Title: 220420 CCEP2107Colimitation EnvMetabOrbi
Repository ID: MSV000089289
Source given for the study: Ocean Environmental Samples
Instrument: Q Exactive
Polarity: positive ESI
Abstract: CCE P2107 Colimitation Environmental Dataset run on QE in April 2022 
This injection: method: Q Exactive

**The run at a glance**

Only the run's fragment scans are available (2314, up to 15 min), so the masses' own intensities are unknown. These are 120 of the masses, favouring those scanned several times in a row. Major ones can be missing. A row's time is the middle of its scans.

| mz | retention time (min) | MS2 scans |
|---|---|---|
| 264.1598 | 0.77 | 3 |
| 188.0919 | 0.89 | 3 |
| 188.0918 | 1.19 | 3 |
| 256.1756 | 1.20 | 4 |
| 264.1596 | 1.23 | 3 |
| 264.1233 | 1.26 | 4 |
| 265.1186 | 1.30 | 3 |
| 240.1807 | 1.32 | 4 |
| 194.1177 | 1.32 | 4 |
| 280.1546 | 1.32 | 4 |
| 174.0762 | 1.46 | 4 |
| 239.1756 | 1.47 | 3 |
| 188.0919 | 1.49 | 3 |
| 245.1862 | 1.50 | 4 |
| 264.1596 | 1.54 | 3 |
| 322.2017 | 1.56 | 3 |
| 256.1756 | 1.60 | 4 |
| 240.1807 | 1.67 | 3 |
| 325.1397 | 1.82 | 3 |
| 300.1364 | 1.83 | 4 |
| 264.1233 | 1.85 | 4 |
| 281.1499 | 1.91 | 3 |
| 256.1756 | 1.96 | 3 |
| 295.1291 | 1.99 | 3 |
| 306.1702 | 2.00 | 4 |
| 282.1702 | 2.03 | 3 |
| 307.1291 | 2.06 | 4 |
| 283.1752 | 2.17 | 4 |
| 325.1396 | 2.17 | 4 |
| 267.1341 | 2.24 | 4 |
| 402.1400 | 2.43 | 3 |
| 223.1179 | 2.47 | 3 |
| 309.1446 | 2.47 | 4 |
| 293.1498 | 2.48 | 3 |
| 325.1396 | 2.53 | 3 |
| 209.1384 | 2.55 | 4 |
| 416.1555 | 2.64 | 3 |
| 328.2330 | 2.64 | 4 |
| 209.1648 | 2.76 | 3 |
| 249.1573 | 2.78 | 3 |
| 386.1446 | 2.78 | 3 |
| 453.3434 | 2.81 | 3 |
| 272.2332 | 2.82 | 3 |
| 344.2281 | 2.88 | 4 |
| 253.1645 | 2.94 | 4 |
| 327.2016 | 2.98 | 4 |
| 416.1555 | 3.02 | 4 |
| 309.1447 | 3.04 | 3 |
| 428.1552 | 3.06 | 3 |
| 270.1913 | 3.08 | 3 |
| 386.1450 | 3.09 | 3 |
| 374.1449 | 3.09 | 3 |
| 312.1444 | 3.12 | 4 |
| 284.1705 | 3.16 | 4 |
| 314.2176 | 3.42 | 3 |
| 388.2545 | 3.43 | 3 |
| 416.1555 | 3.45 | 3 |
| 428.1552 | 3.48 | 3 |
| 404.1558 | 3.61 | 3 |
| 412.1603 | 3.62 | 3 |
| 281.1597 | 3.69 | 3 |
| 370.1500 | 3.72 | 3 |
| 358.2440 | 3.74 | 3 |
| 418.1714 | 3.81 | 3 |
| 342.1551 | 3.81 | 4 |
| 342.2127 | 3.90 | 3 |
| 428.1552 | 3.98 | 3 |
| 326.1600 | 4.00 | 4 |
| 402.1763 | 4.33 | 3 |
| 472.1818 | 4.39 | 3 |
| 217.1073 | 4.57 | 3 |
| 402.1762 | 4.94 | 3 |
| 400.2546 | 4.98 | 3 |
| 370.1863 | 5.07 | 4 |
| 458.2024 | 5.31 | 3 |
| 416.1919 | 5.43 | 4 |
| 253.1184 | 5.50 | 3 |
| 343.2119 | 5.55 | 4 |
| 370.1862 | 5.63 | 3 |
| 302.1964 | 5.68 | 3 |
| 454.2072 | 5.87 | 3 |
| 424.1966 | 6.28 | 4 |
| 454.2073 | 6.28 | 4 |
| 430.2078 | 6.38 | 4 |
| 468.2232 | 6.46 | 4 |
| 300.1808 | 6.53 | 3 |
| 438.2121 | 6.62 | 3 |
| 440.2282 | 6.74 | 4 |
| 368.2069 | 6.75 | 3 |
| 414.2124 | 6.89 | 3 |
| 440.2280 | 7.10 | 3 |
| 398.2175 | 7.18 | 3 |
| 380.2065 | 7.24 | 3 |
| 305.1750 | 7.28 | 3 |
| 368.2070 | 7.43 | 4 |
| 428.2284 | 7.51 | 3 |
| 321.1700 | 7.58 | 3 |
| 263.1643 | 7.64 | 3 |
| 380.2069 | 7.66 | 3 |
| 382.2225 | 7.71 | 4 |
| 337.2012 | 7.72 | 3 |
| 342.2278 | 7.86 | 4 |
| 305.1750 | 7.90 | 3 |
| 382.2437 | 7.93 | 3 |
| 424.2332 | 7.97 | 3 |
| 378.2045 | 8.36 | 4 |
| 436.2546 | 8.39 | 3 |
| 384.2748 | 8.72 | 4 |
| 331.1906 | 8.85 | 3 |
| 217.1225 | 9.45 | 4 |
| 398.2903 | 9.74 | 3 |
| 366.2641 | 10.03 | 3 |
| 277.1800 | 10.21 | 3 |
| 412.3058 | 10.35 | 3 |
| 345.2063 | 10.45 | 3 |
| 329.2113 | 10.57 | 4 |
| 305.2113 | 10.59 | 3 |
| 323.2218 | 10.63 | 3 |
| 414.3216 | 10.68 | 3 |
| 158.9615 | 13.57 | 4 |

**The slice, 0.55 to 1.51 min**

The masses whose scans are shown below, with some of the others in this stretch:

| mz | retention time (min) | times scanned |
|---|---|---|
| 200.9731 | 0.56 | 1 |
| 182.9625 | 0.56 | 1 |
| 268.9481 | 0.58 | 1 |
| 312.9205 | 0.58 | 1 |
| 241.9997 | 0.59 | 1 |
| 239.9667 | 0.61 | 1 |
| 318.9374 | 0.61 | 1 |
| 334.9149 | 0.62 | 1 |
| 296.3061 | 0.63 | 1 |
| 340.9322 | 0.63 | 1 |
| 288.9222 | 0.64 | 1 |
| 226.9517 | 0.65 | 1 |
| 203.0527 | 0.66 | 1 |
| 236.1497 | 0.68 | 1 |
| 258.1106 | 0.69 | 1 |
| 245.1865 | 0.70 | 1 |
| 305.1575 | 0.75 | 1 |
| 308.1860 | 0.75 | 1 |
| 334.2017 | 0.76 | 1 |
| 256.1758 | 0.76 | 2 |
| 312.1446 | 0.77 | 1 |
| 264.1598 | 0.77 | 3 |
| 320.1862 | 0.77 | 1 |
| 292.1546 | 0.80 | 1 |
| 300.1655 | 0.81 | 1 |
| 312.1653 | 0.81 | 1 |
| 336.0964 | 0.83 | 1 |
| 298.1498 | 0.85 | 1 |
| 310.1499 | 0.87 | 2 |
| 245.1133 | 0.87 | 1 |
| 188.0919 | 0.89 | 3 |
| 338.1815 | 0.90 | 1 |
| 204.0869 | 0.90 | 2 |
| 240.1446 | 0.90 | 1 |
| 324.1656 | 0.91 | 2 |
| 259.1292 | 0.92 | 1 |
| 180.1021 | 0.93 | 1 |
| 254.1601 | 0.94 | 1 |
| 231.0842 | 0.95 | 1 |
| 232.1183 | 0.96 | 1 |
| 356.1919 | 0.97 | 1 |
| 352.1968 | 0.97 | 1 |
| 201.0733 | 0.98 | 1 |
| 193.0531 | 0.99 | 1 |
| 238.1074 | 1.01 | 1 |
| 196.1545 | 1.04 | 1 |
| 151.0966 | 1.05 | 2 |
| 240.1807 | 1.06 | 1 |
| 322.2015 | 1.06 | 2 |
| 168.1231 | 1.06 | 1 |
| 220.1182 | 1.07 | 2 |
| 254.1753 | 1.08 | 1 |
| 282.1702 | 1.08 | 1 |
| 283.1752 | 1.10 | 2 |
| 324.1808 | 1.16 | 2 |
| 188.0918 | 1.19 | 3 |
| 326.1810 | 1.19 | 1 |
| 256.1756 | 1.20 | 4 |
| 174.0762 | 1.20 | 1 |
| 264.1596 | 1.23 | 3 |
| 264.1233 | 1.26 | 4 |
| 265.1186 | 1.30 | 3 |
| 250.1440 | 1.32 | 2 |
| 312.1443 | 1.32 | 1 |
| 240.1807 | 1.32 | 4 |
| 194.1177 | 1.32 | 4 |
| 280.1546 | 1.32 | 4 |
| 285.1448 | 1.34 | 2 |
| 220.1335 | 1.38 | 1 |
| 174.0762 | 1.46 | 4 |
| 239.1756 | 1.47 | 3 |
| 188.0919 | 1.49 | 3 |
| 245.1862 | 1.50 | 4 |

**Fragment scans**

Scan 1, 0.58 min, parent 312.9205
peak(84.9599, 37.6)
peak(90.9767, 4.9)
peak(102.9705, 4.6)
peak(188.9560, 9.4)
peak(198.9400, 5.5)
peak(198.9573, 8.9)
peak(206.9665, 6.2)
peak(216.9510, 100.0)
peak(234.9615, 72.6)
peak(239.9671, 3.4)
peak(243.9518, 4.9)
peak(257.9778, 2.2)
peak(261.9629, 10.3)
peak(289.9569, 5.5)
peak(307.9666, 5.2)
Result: Reads as inorganic or metal-containing ion.

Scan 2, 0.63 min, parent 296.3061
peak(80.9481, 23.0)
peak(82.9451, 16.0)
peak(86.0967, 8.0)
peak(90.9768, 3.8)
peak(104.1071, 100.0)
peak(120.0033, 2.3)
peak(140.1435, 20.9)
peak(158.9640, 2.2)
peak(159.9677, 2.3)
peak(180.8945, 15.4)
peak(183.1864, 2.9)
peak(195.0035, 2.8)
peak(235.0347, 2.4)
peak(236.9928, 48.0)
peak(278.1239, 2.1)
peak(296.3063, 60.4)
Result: Fragments with one fitting formula: 140.1435 C9H18N+, 86.0967 C5H12N+.

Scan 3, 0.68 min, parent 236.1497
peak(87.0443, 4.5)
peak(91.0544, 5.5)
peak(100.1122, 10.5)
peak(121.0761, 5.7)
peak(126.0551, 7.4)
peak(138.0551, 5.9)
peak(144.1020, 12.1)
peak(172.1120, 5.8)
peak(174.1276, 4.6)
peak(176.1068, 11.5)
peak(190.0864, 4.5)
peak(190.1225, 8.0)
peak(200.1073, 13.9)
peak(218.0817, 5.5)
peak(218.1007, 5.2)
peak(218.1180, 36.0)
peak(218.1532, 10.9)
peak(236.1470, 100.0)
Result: Fragments with one fitting formula: 144.1020 C7H14NO2+, 121.0761 C7H9N2+, 100.1122 C6H14N+, 87.0443 C4H7O2+.

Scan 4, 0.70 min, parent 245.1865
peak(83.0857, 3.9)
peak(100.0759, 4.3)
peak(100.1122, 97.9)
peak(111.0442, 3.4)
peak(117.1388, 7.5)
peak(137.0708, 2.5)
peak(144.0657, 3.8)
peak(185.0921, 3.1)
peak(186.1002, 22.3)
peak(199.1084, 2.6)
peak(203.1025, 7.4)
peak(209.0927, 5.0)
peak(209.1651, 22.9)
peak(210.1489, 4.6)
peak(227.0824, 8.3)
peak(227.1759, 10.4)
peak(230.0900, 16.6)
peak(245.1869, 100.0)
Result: Ion C12H25N2O3+, likely [M+H]+ of C12H24N2O3; structure open.
Assigned peaks: 100.0759 C5H10NO+ | 100.1122 C6H14N+ | 117.1388 C6H17N2+ | 209.1651 C12H21N2O+ loss of 2 H2O | 210.1489 C12H20NO2+ loss of H2O + NH3 | 227.1759 C12H23N2O2+ loss of H2O | 245.1869 precursor

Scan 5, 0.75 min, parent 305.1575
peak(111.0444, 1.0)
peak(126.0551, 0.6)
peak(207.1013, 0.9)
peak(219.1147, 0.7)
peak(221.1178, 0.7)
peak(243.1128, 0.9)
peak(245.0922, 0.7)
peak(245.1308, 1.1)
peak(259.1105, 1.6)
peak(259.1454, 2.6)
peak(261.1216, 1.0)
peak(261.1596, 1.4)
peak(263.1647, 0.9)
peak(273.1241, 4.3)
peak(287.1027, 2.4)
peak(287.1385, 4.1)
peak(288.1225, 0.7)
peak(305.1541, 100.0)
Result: Fragments with one fitting formula: 126.0551 C6H8NO2+, 111.0444 C6H7O2+.

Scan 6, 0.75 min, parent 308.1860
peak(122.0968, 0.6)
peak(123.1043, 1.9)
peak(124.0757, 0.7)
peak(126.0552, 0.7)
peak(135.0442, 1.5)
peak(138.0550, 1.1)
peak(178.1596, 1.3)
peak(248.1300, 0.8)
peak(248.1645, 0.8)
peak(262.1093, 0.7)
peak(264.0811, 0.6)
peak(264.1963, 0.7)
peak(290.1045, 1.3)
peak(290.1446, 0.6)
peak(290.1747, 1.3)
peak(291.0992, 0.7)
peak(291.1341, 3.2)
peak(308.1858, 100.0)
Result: Tentative composition C17H26NO4+.
Assigned peaks: 122.0968 C8H12N+ | 124.0757 C7H10NO+ | 126.0552 C6H8NO2+ | 135.0442 C8H7O2+ | 138.0550 C7H8NO2+ | 178.1596 C12H20N+ | 248.1645 C15H22NO2+ loss of C2H4O2 | 264.1963 C16H26NO2+ loss of CO2 | 290.1747 C17H24NO3+ loss of H2O | 308.1858 precursor

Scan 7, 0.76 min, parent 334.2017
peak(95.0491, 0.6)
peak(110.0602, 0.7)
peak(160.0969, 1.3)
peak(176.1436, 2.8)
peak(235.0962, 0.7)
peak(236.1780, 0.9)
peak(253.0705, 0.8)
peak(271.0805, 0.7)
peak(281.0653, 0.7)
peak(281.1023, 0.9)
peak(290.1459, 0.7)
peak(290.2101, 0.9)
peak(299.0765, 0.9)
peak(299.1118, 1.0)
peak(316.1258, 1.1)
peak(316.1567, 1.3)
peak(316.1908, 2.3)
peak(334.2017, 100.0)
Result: Tentative composition C19H28NO4+.
Assigned peaks: 95.0491 C6H7O+ | 110.0602 C6H8NO+ | 160.0969 C7H14NO3+ | 176.1436 C12H18N+ | 235.0962 C13H15O4+ loss of C6H13N | 236.1780 C15H24O2+• | 316.1908 C19H26NO3+ loss of H2O | 334.2017 precursor

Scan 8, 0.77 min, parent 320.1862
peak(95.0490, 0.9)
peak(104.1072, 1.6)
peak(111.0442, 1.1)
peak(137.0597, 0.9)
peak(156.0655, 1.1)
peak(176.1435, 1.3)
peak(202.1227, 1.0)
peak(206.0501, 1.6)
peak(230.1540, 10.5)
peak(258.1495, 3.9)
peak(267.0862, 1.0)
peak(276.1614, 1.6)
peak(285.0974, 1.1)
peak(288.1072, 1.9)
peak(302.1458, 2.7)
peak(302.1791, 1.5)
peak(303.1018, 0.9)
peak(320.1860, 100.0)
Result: Tentative composition C18H26NO4+.
Assigned peaks: 95.0490 C6H7O+ | 104.1072 C5H14NO+ | 111.0442 C6H7O2+ | 137.0597 C8H9O2+ | 156.0655 C7H10NO3+ | 176.1435 C12H18N+ | 202.1227 C13H16NO+ | 230.1540 C15H20NO+ loss of C3H6O3 | 258.1495 C16H20NO2+ loss of C2H6O2 | 320.1860 precursor

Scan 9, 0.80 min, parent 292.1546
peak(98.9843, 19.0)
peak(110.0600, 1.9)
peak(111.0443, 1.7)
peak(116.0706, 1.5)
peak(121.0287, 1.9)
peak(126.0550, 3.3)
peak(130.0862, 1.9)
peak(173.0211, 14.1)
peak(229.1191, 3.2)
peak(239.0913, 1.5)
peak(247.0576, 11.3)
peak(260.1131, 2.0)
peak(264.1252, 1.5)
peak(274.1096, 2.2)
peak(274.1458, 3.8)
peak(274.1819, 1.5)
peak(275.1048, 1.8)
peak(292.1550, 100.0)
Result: Tentative composition C16H22NO4+.

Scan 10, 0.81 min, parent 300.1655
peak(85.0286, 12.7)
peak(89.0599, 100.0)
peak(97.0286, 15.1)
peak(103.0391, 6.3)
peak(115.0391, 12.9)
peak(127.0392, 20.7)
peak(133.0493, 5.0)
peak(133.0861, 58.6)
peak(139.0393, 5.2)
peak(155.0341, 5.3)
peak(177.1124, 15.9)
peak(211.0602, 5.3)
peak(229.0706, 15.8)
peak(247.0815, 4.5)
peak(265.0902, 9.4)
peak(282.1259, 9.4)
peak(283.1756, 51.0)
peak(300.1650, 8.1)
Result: Fragments with one fitting formula: 133.0861 C6H13O3+, 97.0286 C5H5O2+, 89.0599 C4H9O2+, 85.0286 C4H5O2+. Commonly read as 133.0861 (polyethylene glycol unit), 89.0599 (polyethylene glycol unit), though other structures fit.

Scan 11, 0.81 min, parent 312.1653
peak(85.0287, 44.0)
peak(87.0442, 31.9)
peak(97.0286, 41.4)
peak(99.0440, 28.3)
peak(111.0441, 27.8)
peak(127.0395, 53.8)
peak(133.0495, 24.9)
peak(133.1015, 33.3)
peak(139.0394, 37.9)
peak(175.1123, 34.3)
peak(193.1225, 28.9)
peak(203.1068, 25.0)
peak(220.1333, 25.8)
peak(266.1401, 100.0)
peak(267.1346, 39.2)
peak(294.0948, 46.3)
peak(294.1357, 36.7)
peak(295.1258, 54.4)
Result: The ion is C12H26NO8+. This ion alone may not settle the call.

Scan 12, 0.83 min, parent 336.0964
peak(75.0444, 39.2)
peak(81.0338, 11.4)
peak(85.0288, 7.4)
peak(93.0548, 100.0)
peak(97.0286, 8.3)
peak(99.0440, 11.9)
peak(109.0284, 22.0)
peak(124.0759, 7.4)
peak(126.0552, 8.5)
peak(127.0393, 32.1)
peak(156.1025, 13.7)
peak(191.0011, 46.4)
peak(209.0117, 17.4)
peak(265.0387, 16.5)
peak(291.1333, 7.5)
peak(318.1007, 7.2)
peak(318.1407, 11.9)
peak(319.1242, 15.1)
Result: [M+NH4]+ of C9H18O10S; a weak lead is O=S(=O)(O)CC1OC(OCC(O)CO)C(O)C(O)C1O or something close to it. Likely class: Glycerolipids.
Assigned peaks: 75.0444 C3H7O2+ | 81.0338 C5H5O+ | 85.0288 C4H5O2+ | 93.0548 C3H9O3+ | 97.0286 C5H5O2+ | 99.0440 C5H7O2+ | 109.0284 C6H5O2+ | 127.0393 C6H7O3+ | 156.1025 C8H14NO2+ | 191.0011 C6H7O5S+ | 209.0117 C6H9O6S+ | 265.0387 C9H13O7S+

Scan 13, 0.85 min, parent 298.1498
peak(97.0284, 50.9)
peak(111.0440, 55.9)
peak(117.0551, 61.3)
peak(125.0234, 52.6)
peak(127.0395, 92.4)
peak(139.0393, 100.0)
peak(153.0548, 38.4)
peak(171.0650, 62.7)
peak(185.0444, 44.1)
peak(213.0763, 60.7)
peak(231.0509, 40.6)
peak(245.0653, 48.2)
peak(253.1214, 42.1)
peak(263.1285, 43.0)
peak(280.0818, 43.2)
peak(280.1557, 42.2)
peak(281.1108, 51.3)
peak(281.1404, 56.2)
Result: Tentative composition C11H24NO8+. This ion alone may not settle the call.
Assigned peaks: 97.0284 C5H5O2+ | 111.0440 C6H7O2+ | 117.0551 C5H9O3+ | 125.0234 C6H5O3+ | 127.0395 C6H7O3+ | 139.0393 C7H7O3+ | 153.0548 C8H9O3+ | 171.0650 C8H11O4+ | 185.0444 C8H9O5+ | 213.0763 C10H13O5+

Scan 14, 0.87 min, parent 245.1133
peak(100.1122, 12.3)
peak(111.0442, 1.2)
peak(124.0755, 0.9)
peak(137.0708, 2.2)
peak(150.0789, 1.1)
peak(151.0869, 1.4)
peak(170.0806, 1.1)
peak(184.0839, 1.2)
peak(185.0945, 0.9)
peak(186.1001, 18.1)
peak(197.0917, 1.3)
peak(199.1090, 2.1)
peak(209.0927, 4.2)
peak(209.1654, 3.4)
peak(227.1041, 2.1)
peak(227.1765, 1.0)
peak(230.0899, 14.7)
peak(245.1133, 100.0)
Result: Likely Palythine, COC1=C(NCC(=O)O)CC(O)(CO)CC1=N (C10H16N2O5, [M+H]+). Likely class: Carboxylic acids and derivatives.
Chance of each structure for C10H16N2O5 [M+H]+: 0.75 Palythine, COC1=C(NCC(=O)O)CC(O)(CO)CC1=N | 0.25 none of these
Assigned peaks: 100.1122 C6H14N+ | 111.0442 C6H7O2+ | 124.0755 C7H10NO+ | 137.0708 C7H9N2O+ | 151.0869 C8H11N2O+ loss of C2H6O4 | 170.0806 C8H12NO3+ (piece *C1=C(OC)C(=N)CC(O)(CO)C1) | 197.0917 C9H13N2O3+ loss of CH4O2 | 209.0927 C10H13N2O3+ loss of 2 H2O | 230.0899 C9H14N2O5+• | 245.1133 precursor

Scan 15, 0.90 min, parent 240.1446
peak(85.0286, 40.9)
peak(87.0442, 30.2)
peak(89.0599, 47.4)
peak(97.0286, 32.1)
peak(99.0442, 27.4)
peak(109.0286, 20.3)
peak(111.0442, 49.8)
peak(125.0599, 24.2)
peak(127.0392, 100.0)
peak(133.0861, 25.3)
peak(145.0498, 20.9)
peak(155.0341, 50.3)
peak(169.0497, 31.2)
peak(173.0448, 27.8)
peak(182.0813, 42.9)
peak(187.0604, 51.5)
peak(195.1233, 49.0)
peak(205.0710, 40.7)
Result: Tentative composition C9H22NO6+. The call may need more than this one scan.
Assigned peaks: 85.0286 C4H5O2+ | 87.0442 C4H7O2+ | 89.0599 C4H9O2+ | 97.0286 C5H5O2+ | 99.0442 C5H7O2+ | 109.0286 C6H5O2+ | 111.0442 C6H7O2+ | 125.0599 C7H9O2+ | 127.0392 C6H7O3+ | 133.0861 C6H13O3+ | 145.0498 C6H9O4+ | 195.1233 C8H19O5+ loss of CH3NO

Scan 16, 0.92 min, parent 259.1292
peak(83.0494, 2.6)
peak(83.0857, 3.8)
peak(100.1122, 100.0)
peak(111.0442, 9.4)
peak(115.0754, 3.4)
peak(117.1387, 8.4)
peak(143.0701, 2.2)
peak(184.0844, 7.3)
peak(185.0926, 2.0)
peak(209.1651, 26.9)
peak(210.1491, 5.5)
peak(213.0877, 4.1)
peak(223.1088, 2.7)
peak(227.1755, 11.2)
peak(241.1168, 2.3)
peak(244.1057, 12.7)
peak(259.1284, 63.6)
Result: Ion C11H19N2O5+, likely [M+H]+ of C11H18N2O5; structure open.
Assigned peaks: 100.1122 C6H14N+ | 111.0442 C6H7O2+ | 213.0877 C9H13N2O4+ loss of C2H6O | 244.1057 C10H16N2O5+• | 259.1284 precursor

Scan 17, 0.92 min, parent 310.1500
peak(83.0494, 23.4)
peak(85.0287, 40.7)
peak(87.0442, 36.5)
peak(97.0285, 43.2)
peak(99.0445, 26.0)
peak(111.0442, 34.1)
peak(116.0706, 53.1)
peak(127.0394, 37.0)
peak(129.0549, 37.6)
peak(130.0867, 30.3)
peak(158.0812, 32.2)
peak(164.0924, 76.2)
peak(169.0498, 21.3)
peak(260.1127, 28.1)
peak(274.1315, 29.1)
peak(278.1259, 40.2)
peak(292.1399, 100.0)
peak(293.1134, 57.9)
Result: Tentative composition C12H24NO8+.
Assigned peaks: 83.0494 C5H7O+ | 85.0287 C4H5O2+ | 87.0442 C4H7O2+ | 97.0285 C5H5O2+ | 99.0445 C5H7O2+ | 111.0442 C6H7O2+ | 116.0706 C5H10NO2+ | 127.0394 C6H7O3+ | 129.0549 C6H9O3+ | 130.0867 C6H12NO2+ | 158.0812 C7H12NO3+ | 164.0924 C6H14NO4+ | 169.0498 C8H9O4+ | 260.1127 C11H18NO6+ | 292.1399 C12H22NO7+ loss of H2O

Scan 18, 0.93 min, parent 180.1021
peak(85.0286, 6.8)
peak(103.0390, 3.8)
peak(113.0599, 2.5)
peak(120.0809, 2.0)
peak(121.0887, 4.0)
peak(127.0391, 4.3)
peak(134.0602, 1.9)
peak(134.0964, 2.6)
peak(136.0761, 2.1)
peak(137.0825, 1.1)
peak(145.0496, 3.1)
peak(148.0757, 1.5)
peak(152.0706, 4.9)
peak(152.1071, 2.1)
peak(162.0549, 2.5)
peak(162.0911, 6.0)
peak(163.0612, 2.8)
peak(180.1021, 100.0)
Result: Formula candidates: C10H14NO2+ 0.88. The first would be C10H13NO2 as [M+H]+. If C10H14NO2+: fragment formulas: 162.0911 C10H12NO+, 152.1071 C9H14NO+, 152.0706 C8H10NO2+, 148.0757 C9H10NO+, 136.0761 C8H10NO+, 134.0964 C9H12N+, 134.0602 C8H8NO+, 120.0809 C8H10N+, 113.0599 C6H9O2+, 85.0286 C4H5O2+. Mass differences fit H2O to 162.0911, CO to 152.1071, C2H4 to 152.0706, CH2O2 to 134.0964.

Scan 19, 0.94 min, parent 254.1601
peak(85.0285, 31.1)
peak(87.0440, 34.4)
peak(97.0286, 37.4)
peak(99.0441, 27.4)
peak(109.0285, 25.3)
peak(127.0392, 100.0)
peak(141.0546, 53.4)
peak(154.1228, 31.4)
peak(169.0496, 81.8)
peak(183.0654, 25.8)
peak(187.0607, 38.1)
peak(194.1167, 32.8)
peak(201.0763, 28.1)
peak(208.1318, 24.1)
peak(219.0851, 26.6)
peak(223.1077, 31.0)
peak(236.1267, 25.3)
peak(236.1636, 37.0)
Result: Tentative composition C10H24NO6+. The call may need more than this one scan.

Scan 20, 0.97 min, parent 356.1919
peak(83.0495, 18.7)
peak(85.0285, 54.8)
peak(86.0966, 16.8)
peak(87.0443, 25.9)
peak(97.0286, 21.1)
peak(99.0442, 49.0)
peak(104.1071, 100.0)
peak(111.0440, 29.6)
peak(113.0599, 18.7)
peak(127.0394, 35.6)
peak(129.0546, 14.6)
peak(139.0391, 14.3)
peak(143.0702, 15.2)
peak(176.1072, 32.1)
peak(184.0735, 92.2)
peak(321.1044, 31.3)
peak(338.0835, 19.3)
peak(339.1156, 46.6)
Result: Fragments with one fitting formula: 143.0702 C7H11O3+, 139.0391 C7H7O3+, 129.0546 C6H9O3+, 127.0394 C6H7O3+, 113.0599 C6H9O2+, 111.0440 C6H7O2+, 104.1071 C5H14NO+, 99.0442 C5H7O2+, 97.0286 C5H5O2+, 87.0443 C4H7O2+, 86.0966 C5H12N+, 85.0285 C4H5O2+, 83.0495 C5H7O+. Commonly read as 104.1071 (choline), though other structures fit.

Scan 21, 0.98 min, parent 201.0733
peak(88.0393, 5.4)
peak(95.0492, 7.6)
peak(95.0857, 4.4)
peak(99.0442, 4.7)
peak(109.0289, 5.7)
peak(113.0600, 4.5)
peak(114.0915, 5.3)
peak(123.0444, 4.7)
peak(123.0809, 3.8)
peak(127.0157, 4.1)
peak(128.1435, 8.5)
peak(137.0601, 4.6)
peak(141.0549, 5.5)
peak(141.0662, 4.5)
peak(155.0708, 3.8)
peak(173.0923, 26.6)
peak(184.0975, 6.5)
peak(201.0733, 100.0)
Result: Tentative composition C7H14NaO5+.

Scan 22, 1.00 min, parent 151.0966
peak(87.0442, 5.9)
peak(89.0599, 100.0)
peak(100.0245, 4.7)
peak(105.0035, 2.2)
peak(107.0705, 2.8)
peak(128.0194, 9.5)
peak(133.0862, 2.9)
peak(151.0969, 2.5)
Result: Likely Triethylene glycol, OCCOCCOCCO (C6H14O4, [M+H]+).
Chance of each structure for C6H14O4 [M+H]+: 0.80 Triethylene glycol, OCCOCCOCCO | 0.20 none of these
Assigned peaks: 87.0442 C4H7O2+ | 89.0599 C4H9O2+ (piece *CCOCCO) | 151.0969 precursor

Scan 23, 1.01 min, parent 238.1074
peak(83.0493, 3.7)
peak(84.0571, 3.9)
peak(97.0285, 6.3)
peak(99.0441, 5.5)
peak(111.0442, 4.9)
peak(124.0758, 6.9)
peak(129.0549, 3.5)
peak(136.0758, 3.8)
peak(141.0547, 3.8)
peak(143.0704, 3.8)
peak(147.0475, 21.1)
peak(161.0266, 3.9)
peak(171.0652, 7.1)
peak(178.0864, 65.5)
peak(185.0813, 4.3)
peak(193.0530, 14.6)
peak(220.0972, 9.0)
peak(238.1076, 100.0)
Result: Ion C12H16NO4+, likely [M+H]+ of C12H15NO4; structure open.
Assigned peaks: 83.0493 C5H7O+ | 97.0285 C5H5O2+ | 99.0441 C5H7O2+ | 111.0442 C6H7O2+ | 124.0758 C7H10NO+ | 129.0549 C6H9O3+ | 136.0758 C8H10NO+ | 141.0547 C7H9O3+ loss of C5H7NO | 143.0704 C7H11O3+ loss of C5H5NO | 171.0652 C8H11O4+ loss of C4H5N | 178.0864 C10H12NO2+ loss of C2H4O2 | 185.0813 C9H13O4+ loss of C3H3N | 220.0972 C12H14NO3+ loss of H2O | 238.1076 precursor

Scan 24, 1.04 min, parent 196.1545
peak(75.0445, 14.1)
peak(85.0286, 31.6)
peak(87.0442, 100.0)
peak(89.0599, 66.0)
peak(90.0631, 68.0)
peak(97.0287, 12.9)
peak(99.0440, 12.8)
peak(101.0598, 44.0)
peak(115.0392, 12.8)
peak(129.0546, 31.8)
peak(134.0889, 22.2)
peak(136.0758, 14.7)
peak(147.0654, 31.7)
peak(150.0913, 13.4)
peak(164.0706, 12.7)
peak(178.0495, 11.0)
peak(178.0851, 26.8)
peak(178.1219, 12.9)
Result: Tentative composition C8H22NO4+.

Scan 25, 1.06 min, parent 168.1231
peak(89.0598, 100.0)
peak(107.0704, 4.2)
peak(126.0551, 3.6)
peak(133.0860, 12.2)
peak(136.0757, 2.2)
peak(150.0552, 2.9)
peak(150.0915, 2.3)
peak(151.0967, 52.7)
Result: Comes out with scan 22, and the two masses fit one molecule, C6H14O4, as [M+H]+ there and [M+NH4]+ here. Likely Triethylene glycol, OCCOCCOCCO (C6H14O4, [M+NH4]+).
Chance of each structure for C6H14O4 [M+NH4]+: 0.81 Triethylene glycol, OCCOCCOCCO | 0.19 none of these
Assigned peaks: 89.0598 C4H9O2+ (piece *CCOCCO) | 107.0704 C4H11O3+ (piece *OCCOCCO) | 133.0860 C6H13O3+ loss of H2O + NH3 | 151.0967 C6H15O4+ loss of NH3

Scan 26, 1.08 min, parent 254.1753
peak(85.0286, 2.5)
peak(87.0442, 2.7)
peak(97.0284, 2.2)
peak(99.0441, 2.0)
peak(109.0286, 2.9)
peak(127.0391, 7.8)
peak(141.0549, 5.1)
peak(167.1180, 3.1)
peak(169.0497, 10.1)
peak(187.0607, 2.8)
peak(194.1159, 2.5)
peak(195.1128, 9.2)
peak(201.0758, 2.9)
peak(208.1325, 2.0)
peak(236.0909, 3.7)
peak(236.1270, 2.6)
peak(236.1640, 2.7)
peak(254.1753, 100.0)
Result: The ion is C14H24NO3+. This ion alone may not settle the call.

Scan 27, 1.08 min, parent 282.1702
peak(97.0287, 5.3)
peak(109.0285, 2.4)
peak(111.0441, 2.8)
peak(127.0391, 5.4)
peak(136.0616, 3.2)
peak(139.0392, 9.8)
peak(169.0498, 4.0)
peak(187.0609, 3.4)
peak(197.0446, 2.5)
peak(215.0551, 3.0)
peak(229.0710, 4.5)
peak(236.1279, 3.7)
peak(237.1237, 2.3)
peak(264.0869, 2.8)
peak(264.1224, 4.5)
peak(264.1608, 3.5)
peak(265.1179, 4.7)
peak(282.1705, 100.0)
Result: Tentative composition C15H24NO4+.
Assigned peaks: 97.0287 C5H5O2+ | 109.0285 C6H5O2+ | 111.0441 C6H7O2+ | 127.0391 C6H7O3+ | 139.0392 C7H7O3+ | 169.0498 C8H9O4+ | 236.1279 C13H18NO3+ loss of C2H6O | 282.1705 precursor

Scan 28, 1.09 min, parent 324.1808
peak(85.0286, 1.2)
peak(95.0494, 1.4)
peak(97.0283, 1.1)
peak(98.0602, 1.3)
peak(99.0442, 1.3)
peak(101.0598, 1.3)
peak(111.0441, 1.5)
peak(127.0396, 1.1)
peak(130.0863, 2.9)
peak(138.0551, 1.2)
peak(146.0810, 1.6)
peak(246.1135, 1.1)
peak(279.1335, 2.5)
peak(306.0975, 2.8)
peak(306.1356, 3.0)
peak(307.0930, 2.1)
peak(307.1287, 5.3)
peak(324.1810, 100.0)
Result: Tentative composition C17H26NO5+. This ion alone may not settle the call.
Assigned peaks: 85.0286 C4H5O2+ | 95.0494 C6H7O+ | 97.0283 C5H5O2+ | 98.0602 C5H8NO+ | 99.0442 C5H7O2+ | 101.0598 C5H9O2+ | 111.0441 C6H7O2+ | 127.0396 C6H7O3+ | 130.0863 C6H12NO2+ | 138.0551 C7H8NO2+ | 146.0810 C6H12NO3+ | 246.1135 C14H16NO3+ | 324.1810 precursor

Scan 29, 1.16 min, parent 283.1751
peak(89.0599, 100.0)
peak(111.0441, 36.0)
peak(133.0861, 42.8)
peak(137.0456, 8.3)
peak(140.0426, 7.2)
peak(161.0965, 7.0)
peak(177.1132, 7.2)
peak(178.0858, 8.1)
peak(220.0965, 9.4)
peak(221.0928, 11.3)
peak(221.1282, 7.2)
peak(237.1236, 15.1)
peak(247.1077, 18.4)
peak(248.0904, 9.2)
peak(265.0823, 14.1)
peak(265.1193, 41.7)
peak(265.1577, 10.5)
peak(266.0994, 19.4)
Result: Fragments with one fitting formula: 137.0456 C5H5N4O+, 133.0861 C6H13O3+, 89.0599 C4H9O2+. Commonly read as 133.0861 (polyethylene glycol unit), 89.0599 (polyethylene glycol unit), though other structures fit.

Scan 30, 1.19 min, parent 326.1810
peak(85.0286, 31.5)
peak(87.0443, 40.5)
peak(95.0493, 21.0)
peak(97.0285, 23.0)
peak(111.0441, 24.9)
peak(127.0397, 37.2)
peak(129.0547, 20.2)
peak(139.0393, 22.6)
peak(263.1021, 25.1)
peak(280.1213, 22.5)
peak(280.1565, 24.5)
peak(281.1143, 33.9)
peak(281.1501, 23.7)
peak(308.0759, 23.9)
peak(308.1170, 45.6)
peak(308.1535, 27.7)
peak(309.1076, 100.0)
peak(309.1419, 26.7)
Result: Tentative composition C13H28NO8+. The call may need more than this one scan.

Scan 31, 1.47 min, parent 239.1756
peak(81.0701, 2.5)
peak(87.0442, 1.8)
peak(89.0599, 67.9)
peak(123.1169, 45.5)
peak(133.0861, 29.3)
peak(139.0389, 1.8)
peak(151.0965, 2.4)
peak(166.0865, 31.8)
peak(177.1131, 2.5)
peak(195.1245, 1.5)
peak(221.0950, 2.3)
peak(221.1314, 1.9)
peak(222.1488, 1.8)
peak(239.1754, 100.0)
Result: Ion C13H23N2O2+, likely [M+H]+ of C13H22N2O2; structure open.
Chance of each structure for C13H22N2O2 [M+H]+: 0.43 1-(2,2,6,6-tetramethylpiperidin-4-yl)pyrrolidine-2,5-dione, CC1(C)CC(N2C(=O)CCC2=O)CC(C)(C)N1 | 0.21 1-(2,2,6,6-tetramethylpiperidin-4-yl)pyrrolidine-2,4-dione, CC1(C)CC(N2CC(=O)CC2=O)CC(C)(C)N1 | 0.10 3-(2,2,6,6-tetramethylpiperidin-4-yl)pyrrolidine-2,5-dione, CC1(C)CC(C2CC(=O)NC2=O)CC(C)(C)N1 | 0.26 none of these
Assigned peaks: 123.1169 C9H15+ | 166.0865 C9H12NO2+ loss of C4H11N | 239.1754 precursor

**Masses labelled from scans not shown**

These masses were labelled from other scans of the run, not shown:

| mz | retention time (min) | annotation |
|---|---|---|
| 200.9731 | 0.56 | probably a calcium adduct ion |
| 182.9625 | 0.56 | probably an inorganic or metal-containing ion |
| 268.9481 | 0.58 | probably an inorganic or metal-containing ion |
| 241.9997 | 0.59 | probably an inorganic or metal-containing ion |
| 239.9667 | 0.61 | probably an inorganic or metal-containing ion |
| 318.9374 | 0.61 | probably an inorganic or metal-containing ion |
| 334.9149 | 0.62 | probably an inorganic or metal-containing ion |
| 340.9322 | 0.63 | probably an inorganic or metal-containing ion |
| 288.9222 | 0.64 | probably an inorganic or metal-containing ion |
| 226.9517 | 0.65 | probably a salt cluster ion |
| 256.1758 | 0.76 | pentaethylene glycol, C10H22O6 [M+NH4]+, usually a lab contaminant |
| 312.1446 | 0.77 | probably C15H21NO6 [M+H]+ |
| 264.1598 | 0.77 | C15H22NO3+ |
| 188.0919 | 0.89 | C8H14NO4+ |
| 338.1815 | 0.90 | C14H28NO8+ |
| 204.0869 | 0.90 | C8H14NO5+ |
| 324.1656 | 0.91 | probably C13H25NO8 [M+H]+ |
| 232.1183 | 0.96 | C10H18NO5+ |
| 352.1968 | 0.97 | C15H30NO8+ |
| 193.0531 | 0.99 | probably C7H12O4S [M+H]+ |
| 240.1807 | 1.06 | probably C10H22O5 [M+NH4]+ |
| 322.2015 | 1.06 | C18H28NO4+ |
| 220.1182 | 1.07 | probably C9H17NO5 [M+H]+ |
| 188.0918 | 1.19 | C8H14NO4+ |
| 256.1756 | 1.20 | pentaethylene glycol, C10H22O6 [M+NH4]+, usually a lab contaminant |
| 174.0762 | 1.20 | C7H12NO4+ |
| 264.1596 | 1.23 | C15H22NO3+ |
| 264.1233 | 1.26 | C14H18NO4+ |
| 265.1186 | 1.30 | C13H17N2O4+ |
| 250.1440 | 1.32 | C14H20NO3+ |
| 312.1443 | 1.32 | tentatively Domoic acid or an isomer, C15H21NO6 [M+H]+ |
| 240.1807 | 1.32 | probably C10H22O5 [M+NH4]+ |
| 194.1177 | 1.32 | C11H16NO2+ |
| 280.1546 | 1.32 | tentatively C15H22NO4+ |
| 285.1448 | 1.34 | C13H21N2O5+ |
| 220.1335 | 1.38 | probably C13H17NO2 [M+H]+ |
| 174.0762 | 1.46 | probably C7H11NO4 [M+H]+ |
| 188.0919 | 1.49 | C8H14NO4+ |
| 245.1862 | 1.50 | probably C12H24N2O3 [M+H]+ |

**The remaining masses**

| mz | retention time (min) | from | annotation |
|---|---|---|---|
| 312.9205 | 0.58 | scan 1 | probably an inorganic or metal-containing ion |
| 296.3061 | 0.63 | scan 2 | unknown |
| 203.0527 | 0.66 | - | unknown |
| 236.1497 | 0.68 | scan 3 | unknown |
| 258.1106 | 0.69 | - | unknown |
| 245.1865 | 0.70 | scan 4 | probably C12H24N2O3 [M+H]+ |
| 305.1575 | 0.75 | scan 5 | unknown |
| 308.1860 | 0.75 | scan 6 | tentatively C17H26NO4+ |
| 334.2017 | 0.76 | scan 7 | tentatively C19H28NO4+ |
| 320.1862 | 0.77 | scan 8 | tentatively C18H26NO4+ |
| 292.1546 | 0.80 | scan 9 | tentatively C16H22NO4+ |
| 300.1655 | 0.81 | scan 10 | unknown |
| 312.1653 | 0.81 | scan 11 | probably C12H26NO8+ |
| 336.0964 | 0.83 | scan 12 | tentatively O=S(=O)(O)CC1OC(OCC(O)CO)C(O)C(O)C1O or an isomer, C9H18O10S [M+NH4]+ |
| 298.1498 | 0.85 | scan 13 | tentatively C11H24NO8+ |
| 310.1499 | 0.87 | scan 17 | tentatively C12H24NO8+ |
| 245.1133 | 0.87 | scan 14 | likely Palythine, C10H16N2O5 [M+H]+ |
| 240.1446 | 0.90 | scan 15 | tentatively C9H22NO6+ |
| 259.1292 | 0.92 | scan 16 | probably C11H18N2O5 [M+H]+ |
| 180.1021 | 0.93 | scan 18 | unknown |
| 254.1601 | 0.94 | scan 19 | tentatively C10H24NO6+ |
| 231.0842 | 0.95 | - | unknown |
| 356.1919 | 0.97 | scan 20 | unknown |
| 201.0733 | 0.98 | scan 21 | tentatively C7H14NaO5+ |
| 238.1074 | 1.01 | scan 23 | probably C12H15NO4 [M+H]+ |
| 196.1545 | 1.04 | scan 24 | tentatively C8H22NO4+ |
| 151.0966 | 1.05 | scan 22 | likely Triethylene glycol, C6H14O4 [M+H]+, usually a lab contaminant |
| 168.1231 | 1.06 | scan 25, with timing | probably [M+NH4]+ of the molecule that gives 151.0966 (likely Triethylene glycol), usually a lab contaminant |
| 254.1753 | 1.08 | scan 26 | probably C14H24NO3+ |
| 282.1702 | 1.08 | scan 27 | tentatively C15H24NO4+ |
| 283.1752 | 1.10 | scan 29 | unknown |
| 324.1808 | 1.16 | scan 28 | tentatively C17H26NO5+ |
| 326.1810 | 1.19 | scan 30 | tentatively C13H28NO8+ |
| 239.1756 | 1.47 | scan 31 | probably C13H22N2O2 [M+H]+ |

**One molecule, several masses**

- At 1.05 min, 2 masses probably come from one molecule, likely Triethylene glycol (C6H14O4), usually a lab contaminant: 151.0966 [M+H]+ and 168.1231 [M+NH4]+.